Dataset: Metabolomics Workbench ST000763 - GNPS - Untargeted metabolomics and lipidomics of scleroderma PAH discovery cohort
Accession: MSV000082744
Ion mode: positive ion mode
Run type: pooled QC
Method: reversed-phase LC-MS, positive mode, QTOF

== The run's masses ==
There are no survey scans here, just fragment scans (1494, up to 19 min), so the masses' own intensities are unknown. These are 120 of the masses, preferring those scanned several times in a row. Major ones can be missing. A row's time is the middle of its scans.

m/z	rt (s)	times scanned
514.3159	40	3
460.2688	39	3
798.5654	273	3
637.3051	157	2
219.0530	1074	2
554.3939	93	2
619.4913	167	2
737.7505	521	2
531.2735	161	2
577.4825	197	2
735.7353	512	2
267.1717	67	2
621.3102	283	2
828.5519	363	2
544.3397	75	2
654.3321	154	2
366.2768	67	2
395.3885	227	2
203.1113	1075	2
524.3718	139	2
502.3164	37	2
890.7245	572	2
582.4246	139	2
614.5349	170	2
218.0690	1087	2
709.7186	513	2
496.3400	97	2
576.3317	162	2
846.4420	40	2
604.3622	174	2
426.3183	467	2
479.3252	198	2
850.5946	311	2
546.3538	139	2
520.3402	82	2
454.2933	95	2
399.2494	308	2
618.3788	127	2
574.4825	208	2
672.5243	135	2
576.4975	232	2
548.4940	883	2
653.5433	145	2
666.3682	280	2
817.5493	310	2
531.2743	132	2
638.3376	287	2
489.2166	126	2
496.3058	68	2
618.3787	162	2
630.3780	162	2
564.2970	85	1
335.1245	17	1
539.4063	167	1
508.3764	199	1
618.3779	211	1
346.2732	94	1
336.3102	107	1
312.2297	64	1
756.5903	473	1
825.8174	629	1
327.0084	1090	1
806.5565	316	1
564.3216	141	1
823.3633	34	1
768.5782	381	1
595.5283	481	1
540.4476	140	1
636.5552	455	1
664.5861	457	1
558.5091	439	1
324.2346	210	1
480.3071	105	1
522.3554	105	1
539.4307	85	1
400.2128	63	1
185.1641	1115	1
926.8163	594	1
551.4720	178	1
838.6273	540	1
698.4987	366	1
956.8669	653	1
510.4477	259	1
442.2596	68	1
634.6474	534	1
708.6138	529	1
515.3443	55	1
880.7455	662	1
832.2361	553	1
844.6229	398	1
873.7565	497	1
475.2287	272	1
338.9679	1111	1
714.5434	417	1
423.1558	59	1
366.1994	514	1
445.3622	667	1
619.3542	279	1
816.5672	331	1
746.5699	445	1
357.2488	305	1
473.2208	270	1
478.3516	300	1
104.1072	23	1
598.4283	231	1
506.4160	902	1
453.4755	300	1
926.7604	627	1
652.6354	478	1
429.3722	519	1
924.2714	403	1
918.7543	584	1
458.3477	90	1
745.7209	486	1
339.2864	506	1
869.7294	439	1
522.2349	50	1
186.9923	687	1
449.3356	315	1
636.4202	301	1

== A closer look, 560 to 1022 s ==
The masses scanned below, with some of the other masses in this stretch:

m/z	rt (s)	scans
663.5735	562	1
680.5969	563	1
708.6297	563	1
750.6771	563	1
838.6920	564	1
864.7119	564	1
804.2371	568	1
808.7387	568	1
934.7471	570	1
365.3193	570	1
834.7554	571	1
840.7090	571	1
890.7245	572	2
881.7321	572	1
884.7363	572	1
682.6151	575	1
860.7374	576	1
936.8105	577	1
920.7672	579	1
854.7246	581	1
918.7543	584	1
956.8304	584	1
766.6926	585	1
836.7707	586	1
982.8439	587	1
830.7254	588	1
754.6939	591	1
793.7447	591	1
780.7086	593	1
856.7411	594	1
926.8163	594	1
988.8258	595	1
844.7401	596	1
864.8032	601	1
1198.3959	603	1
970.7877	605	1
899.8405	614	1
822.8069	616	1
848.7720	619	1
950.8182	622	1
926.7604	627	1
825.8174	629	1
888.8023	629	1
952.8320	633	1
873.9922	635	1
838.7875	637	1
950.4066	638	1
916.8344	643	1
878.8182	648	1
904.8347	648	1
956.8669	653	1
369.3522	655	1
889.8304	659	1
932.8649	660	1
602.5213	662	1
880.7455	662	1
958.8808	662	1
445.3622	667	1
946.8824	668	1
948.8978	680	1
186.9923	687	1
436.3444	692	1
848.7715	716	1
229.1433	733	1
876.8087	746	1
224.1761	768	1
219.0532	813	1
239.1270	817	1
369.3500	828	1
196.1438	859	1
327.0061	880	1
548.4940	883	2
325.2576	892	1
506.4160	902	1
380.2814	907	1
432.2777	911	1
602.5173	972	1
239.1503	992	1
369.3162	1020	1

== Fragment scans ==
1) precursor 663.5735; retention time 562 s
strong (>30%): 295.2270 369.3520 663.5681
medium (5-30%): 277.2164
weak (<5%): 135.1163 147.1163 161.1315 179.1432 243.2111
Likely formula C45H74O3 ([M+H]+, ion C45H75O3+). Class: Steroids and steroid derivatives.
Candidates for C45H74O3 [M+H]+, with the chance of each:
CCCCCc1oc(CCCCCCC(=O)OC2CCC3(C)C(=CCC4C3CCC3(C)C(C(C)CCCC(C)C)CCC43)C2)c(C)c1C, p=0.14
other, p=0.86
Peaks:
277.2164 = C18H29O2+
295.2270 = C18H31O3+
369.3520 = C27H45+
663.5681 = C45H75O3+ (precursor)

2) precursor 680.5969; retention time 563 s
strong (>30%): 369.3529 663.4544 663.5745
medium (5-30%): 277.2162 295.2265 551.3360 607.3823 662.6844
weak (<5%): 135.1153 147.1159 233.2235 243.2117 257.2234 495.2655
Elutes with scan 1, and the two masses fit one molecule, C45H74O3, as [M+H]+ there and [M+NH4]+ here. That would make the ion C45H78NO3+.
Candidates for C45H74O3 [M+NH4]+, with the chance of each:
CCCCCc1oc(CCCCCCC(=O)OC2CCC3(C)C(=CCC4C3CCC3(C)C(C(C)CCCC(C)C)CCC43)C2)c(C)c1C, p=0.14
CCCc1oc(CCCCCCCCC(=O)OC2CCC3(C)C(=CCC4C3CCC3(C)C(C(C)CCCC(C)C)CCC43)C2)c(C)c1C, p=0.10
other, p=0.76
Peaks:
277.2162 = C18H29O2+
295.2265 = C18H31O3+
369.3529 = C27H45+
663.5745 = C45H75O3+ (NH3 lost)

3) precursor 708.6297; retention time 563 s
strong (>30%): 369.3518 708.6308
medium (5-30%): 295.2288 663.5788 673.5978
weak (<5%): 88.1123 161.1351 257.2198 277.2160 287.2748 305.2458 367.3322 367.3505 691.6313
Likely formula C47H78O3 ([M+NH4]+, ion C47H82NO3+). This scan alone may not settle the call.
Peaks:
295.2288 = C18H31O3+
369.3518 = C27H45+
708.6308 = C47H82NO3+ (precursor)

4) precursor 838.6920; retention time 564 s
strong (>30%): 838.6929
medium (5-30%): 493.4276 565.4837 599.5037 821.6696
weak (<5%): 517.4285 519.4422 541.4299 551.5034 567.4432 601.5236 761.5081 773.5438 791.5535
Composition C53H92NO6+; not identified further. Class: Glycerolipids.
Peaks:
493.4276 = C31H57O4+
519.4422 = C33H59O4+
551.5034 = C35H67O4+
565.4837 = C35H65O5+
567.4432 = C37H59O4+
599.5037 = C39H67O4+
821.6696 = C53H89O6+ (NH3 lost)
838.6929 = C53H92NO6+ (precursor)

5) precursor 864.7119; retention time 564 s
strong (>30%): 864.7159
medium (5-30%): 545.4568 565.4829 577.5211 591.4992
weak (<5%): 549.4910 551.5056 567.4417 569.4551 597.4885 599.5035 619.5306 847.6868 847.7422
[M+NH4]+ of C55H90O6. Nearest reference: TG 52:8; the fit is partial. (triacylglycerol).
Peaks:
545.4568 = C35H61O4+
591.4992 = C37H67O5+
864.7159 = C55H94NO6+ (precursor)

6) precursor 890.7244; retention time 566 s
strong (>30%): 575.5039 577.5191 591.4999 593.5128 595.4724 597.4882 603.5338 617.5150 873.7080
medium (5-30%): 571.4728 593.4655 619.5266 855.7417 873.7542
Lipid: TG 54:9 (C57H92O6, [M+NH4]+).
Peaks:
571.4728 = C37H63O4+
575.5039 = C37H67O4+
577.5191 = C37H69O4+
591.4999 = C37H67O5+
593.4655 = C35H63NO6+•
593.5128 = C37H69O5+
595.4724 = C39H63O4+
597.4882 = C39H65O4+
603.5338 = C39H71O4+
617.5150 = C39H69O5+

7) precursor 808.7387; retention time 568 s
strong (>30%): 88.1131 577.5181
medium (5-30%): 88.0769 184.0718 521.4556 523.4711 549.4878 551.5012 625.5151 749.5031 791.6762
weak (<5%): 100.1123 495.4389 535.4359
Composition C50H98NO6+; not identified further. Class: Glycerolipids.
Peaks:
495.4389 = C31H59O4+
521.4556 = C33H61O4+
523.4711 = C33H63O4+
549.4878 = C35H65O4+
551.5012 = C35H67O4+
577.5181 = C37H69O4+

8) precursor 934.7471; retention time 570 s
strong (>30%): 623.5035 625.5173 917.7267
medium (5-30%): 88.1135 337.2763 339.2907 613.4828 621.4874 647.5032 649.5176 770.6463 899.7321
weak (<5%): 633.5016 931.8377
Likely formula C59H96O7 ([M+NH4]+, ion C59H100NO7+). Class: Glycerolipids.
Peaks:
339.2907 = C21H39O3+
613.4828 = C39H65O5+
621.4874 = C41H65O4+
623.5035 = C41H67O4+
625.5173 = C41H69O4+
647.5032 = C43H67O4+
649.5176 = C43H69O4+
770.6463 = C52H84NO3+ (C7H16O4 lost)
917.7267 = C59H97O7+ (NH3 lost)

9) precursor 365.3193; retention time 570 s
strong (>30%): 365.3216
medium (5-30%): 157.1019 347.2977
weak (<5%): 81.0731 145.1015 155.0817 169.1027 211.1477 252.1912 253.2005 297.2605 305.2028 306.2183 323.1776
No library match. Formula: undetermined. Low-mass fragments fit 157.1019 C12H13+, 145.1015 C11H13+.

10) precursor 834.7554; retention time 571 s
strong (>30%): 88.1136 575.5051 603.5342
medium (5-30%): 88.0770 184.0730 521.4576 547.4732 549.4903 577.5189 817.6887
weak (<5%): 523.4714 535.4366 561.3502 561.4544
Composition C52H100NO6+; not identified further. Class: Glycerolipids.
Peaks:
521.4576 = C33H61O4+
523.4714 = C33H63O4+
547.4732 = C35H63O4+
549.4903 = C35H65O4+
575.5051 = C37H67O4+
577.5189 = C37H69O4+
603.5342 = C39H71O4+

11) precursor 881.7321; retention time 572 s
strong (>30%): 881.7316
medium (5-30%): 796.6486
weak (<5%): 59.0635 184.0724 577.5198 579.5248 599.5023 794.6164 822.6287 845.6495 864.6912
Tentative composition C55H97N2O6+. Another ion of the same compound would help confirm this.
Peaks:
577.5198 = C37H69O4+
579.5248 = C39H67N2O+
796.6486 = C50H86NO6+ (C5H11N lost)
881.7316 = C55H97N2O6+ (precursor)

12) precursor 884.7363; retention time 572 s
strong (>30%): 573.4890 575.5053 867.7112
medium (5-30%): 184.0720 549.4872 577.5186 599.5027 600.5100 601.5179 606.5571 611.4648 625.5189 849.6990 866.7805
Tentative composition C55H98NO7+.
Peaks:
549.4872 = C35H65O4+
573.4890 = C37H65O4+
575.5053 = C37H67O4+
577.5186 = C37H69O4+
599.5027 = C39H67O4+
600.5100 = C39H68O4+•
601.5179 = C39H69O4+
611.4648 = C39H63O5+
625.5189 = C41H69O4+
849.6990 = C55H93O6+ (H2O + NH3 lost)
867.7112 = C55H95O7+ (NH3 lost)

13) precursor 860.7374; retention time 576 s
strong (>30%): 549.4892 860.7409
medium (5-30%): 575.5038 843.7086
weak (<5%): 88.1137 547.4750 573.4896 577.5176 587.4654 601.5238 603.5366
Tentative composition C53H98NO7+.
Peaks:
549.4892 = C35H65O4+
575.5038 = C37H67O4+
577.5176 = C37H69O4+
843.7086 = C53H95O7+ (NH3 lost)
860.7409 = C53H98NO7+ (precursor)

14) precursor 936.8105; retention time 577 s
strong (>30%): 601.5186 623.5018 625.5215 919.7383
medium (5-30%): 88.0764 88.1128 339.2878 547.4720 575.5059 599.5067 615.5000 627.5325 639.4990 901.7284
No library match. Formula: undetermined. Low-mass fragments fit 88.1128 C5H14N+, 88.0764 C4H10NO+.

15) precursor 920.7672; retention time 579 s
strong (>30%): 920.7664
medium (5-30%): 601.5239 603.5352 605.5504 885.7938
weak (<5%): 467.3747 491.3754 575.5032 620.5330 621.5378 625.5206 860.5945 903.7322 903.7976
Tentative composition C59H100NO6+. What was isolated is the M+2 isotope of that ion.

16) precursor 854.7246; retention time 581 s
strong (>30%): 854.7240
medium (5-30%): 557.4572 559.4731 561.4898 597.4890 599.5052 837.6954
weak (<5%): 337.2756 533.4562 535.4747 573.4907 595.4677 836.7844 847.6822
triacylglycerol; TG 51:6; C54H92O6; [M+NH4]+.
Peaks:
337.2756 = C21H37O3+
533.4562 = C34H61O4+
535.4747 = C34H63O4+
557.4572 = C36H61O4+
559.4731 = C36H63O4+
561.4898 = C36H65O4+
573.4907 = C37H65O4+
597.4890 = C39H65O4+
599.5052 = C39H67O4+
837.6954 = C54H93O6+ (NH3 lost)
854.7240 = C54H96NO6+ (precursor)

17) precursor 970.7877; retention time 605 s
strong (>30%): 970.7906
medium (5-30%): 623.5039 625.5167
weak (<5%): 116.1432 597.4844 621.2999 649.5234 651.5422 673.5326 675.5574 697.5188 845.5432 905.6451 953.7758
Composition C63H104NO6+; not identified further.
Peaks:
623.5039 = C41H67O4+
625.5167 = C41H69O4+
673.5326 = C41H71NO6+•
675.5574 = C42H75O6+
697.5188 = C47H69O4+
970.7906 = C63H104NO6+ (precursor)

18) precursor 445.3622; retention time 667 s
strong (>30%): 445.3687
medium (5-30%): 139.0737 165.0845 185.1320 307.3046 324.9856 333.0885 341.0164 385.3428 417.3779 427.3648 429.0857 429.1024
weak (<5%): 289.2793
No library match. Formula: undetermined. Losses from the precursor: C2H4O2 to 385.3428.

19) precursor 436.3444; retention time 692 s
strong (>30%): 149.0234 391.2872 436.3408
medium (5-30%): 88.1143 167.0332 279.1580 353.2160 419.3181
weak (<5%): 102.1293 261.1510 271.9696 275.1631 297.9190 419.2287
Tentative composition C26H46NO4+. This scan alone may not settle the call.
Peaks:
149.0234 = C8H5O3+
167.0332 = C8H7O4+
279.1580 = C16H23O4+ (C10H23N lost)
391.2872 = C24H39O4+ (C2H7N lost)
419.3181 = C26H43O4+ (NH3 lost)
436.3408 = C26H46NO4+ (precursor)

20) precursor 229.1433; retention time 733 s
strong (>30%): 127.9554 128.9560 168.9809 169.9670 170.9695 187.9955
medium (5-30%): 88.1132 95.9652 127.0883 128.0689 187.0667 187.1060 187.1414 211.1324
Tentative composition C12H21O4+. The call may need more than this one scan. Much of the strong signal is not assigned to this ion.

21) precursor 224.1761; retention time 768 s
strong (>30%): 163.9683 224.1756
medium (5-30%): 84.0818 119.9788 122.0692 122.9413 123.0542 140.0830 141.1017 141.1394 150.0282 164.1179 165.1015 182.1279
Tentative composition C12H22N3O+. Another ion of the same compound would help confirm this.

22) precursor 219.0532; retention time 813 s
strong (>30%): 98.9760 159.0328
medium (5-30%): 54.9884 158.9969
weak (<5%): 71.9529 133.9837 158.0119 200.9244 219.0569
Likely metal adduct ion.

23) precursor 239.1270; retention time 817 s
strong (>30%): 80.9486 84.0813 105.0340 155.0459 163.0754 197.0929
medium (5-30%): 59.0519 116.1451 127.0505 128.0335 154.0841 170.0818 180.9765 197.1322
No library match. Formula: undetermined. Low-mass fragments fit 170.0818 C8H12NO3+, 84.0813 C5H10N+. Commonly read as 84.0813 (lysine or pipecolate immonium), though other structures fit.

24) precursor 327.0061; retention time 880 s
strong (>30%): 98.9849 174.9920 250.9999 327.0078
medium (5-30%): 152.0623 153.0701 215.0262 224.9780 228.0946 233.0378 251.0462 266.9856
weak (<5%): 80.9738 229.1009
Tentative composition C9H19Cl3O4P+.

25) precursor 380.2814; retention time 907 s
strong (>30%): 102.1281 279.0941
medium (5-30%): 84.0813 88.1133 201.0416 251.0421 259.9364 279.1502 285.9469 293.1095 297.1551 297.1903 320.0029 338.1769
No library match. Formula: undetermined. Low-mass fragments fit 102.1281 C6H16N+, 84.0813 C5H10N+.

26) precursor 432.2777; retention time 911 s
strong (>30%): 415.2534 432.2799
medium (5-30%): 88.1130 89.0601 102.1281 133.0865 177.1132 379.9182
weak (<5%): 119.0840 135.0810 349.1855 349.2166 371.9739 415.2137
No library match. Formula candidates: C22H42NO5S+, score 0.89. Low-mass fragments fit 133.0865 C6H13O3+, 102.1281 C6H16N+, 89.0601 C4H9O2+, 88.1130 C5H14N+. Commonly read as 133.0865 (polyethylene glycol unit), though other structures fit.

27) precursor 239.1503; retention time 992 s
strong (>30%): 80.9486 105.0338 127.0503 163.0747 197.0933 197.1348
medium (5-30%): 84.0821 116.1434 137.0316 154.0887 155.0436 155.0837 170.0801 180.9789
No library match. Formula: undetermined. Low-mass fragments fit 127.0503 C5H7N2O2+, 116.1434 C7H18N+.

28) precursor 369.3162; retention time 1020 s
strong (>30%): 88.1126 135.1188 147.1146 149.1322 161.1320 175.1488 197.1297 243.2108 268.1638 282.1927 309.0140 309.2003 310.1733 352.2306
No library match. Formula: undetermined. Low-mass fragments fit 161.1320 C12H17+, 149.1322 C11H17+, 88.1126 C5H14N+.

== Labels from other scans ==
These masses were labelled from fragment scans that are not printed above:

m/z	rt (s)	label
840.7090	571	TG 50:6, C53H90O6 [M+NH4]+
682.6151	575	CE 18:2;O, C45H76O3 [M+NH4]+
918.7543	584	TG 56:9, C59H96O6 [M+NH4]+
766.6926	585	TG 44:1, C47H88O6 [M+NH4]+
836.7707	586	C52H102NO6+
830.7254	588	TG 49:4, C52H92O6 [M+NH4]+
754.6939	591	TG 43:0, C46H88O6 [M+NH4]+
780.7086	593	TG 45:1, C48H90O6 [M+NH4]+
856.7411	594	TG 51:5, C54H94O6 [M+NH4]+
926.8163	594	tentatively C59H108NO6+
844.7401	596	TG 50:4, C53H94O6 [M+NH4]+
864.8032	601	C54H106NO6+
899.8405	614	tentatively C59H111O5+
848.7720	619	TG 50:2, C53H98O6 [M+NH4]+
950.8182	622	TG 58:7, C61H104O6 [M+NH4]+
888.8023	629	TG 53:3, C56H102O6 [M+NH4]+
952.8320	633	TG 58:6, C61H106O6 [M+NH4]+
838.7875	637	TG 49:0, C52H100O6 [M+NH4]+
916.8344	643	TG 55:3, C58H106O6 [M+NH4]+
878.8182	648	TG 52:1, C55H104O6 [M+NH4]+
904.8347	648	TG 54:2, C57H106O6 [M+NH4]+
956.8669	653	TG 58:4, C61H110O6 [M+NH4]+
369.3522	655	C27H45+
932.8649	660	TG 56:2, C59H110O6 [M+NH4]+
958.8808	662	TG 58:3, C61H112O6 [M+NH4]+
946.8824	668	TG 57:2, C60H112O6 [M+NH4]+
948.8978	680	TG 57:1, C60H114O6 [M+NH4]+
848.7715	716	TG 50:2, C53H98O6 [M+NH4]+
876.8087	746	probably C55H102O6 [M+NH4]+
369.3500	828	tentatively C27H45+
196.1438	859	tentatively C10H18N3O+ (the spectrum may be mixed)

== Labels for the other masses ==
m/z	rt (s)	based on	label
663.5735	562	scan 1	probably C45H74O3 [M+H]+
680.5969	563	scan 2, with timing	probably [M+NH4]+ of the molecule that gives 663.5735 (C45H74O3)
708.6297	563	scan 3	probably C47H78O3 [M+NH4]+
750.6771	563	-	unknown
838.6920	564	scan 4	C53H92NO6+
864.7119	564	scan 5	tentatively TG 52:8 or an isomer, C55H90O6 [M+NH4]+
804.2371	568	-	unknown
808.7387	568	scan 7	C50H98NO6+
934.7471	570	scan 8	probably C59H96O7 [M+NH4]+
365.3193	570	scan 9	unknown
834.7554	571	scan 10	C52H100NO6+
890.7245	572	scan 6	TG 54:9, C57H92O6 [M+NH4]+
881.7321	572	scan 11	tentatively C55H97N2O6+
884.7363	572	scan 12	tentatively C55H98NO7+
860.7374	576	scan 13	tentatively C53H98NO7+
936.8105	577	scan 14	unknown
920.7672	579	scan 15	perhaps an isotope peak of C59H100NO6+
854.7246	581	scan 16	TG 51:6, C54H92O6 [M+NH4]+
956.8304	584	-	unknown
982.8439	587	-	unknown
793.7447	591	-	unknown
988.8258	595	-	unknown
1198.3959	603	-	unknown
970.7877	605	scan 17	C63H104NO6+
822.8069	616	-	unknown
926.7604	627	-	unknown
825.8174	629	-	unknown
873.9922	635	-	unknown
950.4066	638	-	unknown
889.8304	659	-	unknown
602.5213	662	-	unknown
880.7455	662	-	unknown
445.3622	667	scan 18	unknown
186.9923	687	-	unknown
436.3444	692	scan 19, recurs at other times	tentatively C26H46NO4+ (perhaps background, or a peak's tail)
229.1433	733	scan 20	tentatively C12H21O4+ (the spectrum may be mixed)
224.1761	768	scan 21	tentatively C12H22N3O+
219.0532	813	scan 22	probably a metal adduct ion
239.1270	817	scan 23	unknown
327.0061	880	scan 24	tentatively C9H19Cl3O4P+
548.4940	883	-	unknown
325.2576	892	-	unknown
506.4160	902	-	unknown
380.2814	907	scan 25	unknown
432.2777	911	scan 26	unknown
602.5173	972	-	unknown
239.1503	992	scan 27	unknown
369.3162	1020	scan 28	unknown

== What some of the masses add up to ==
- At 562 s, 2 masses probably come from one molecule, C45H74O3: 663.5735 [M+H]+ and 680.5969 [M+NH4]+.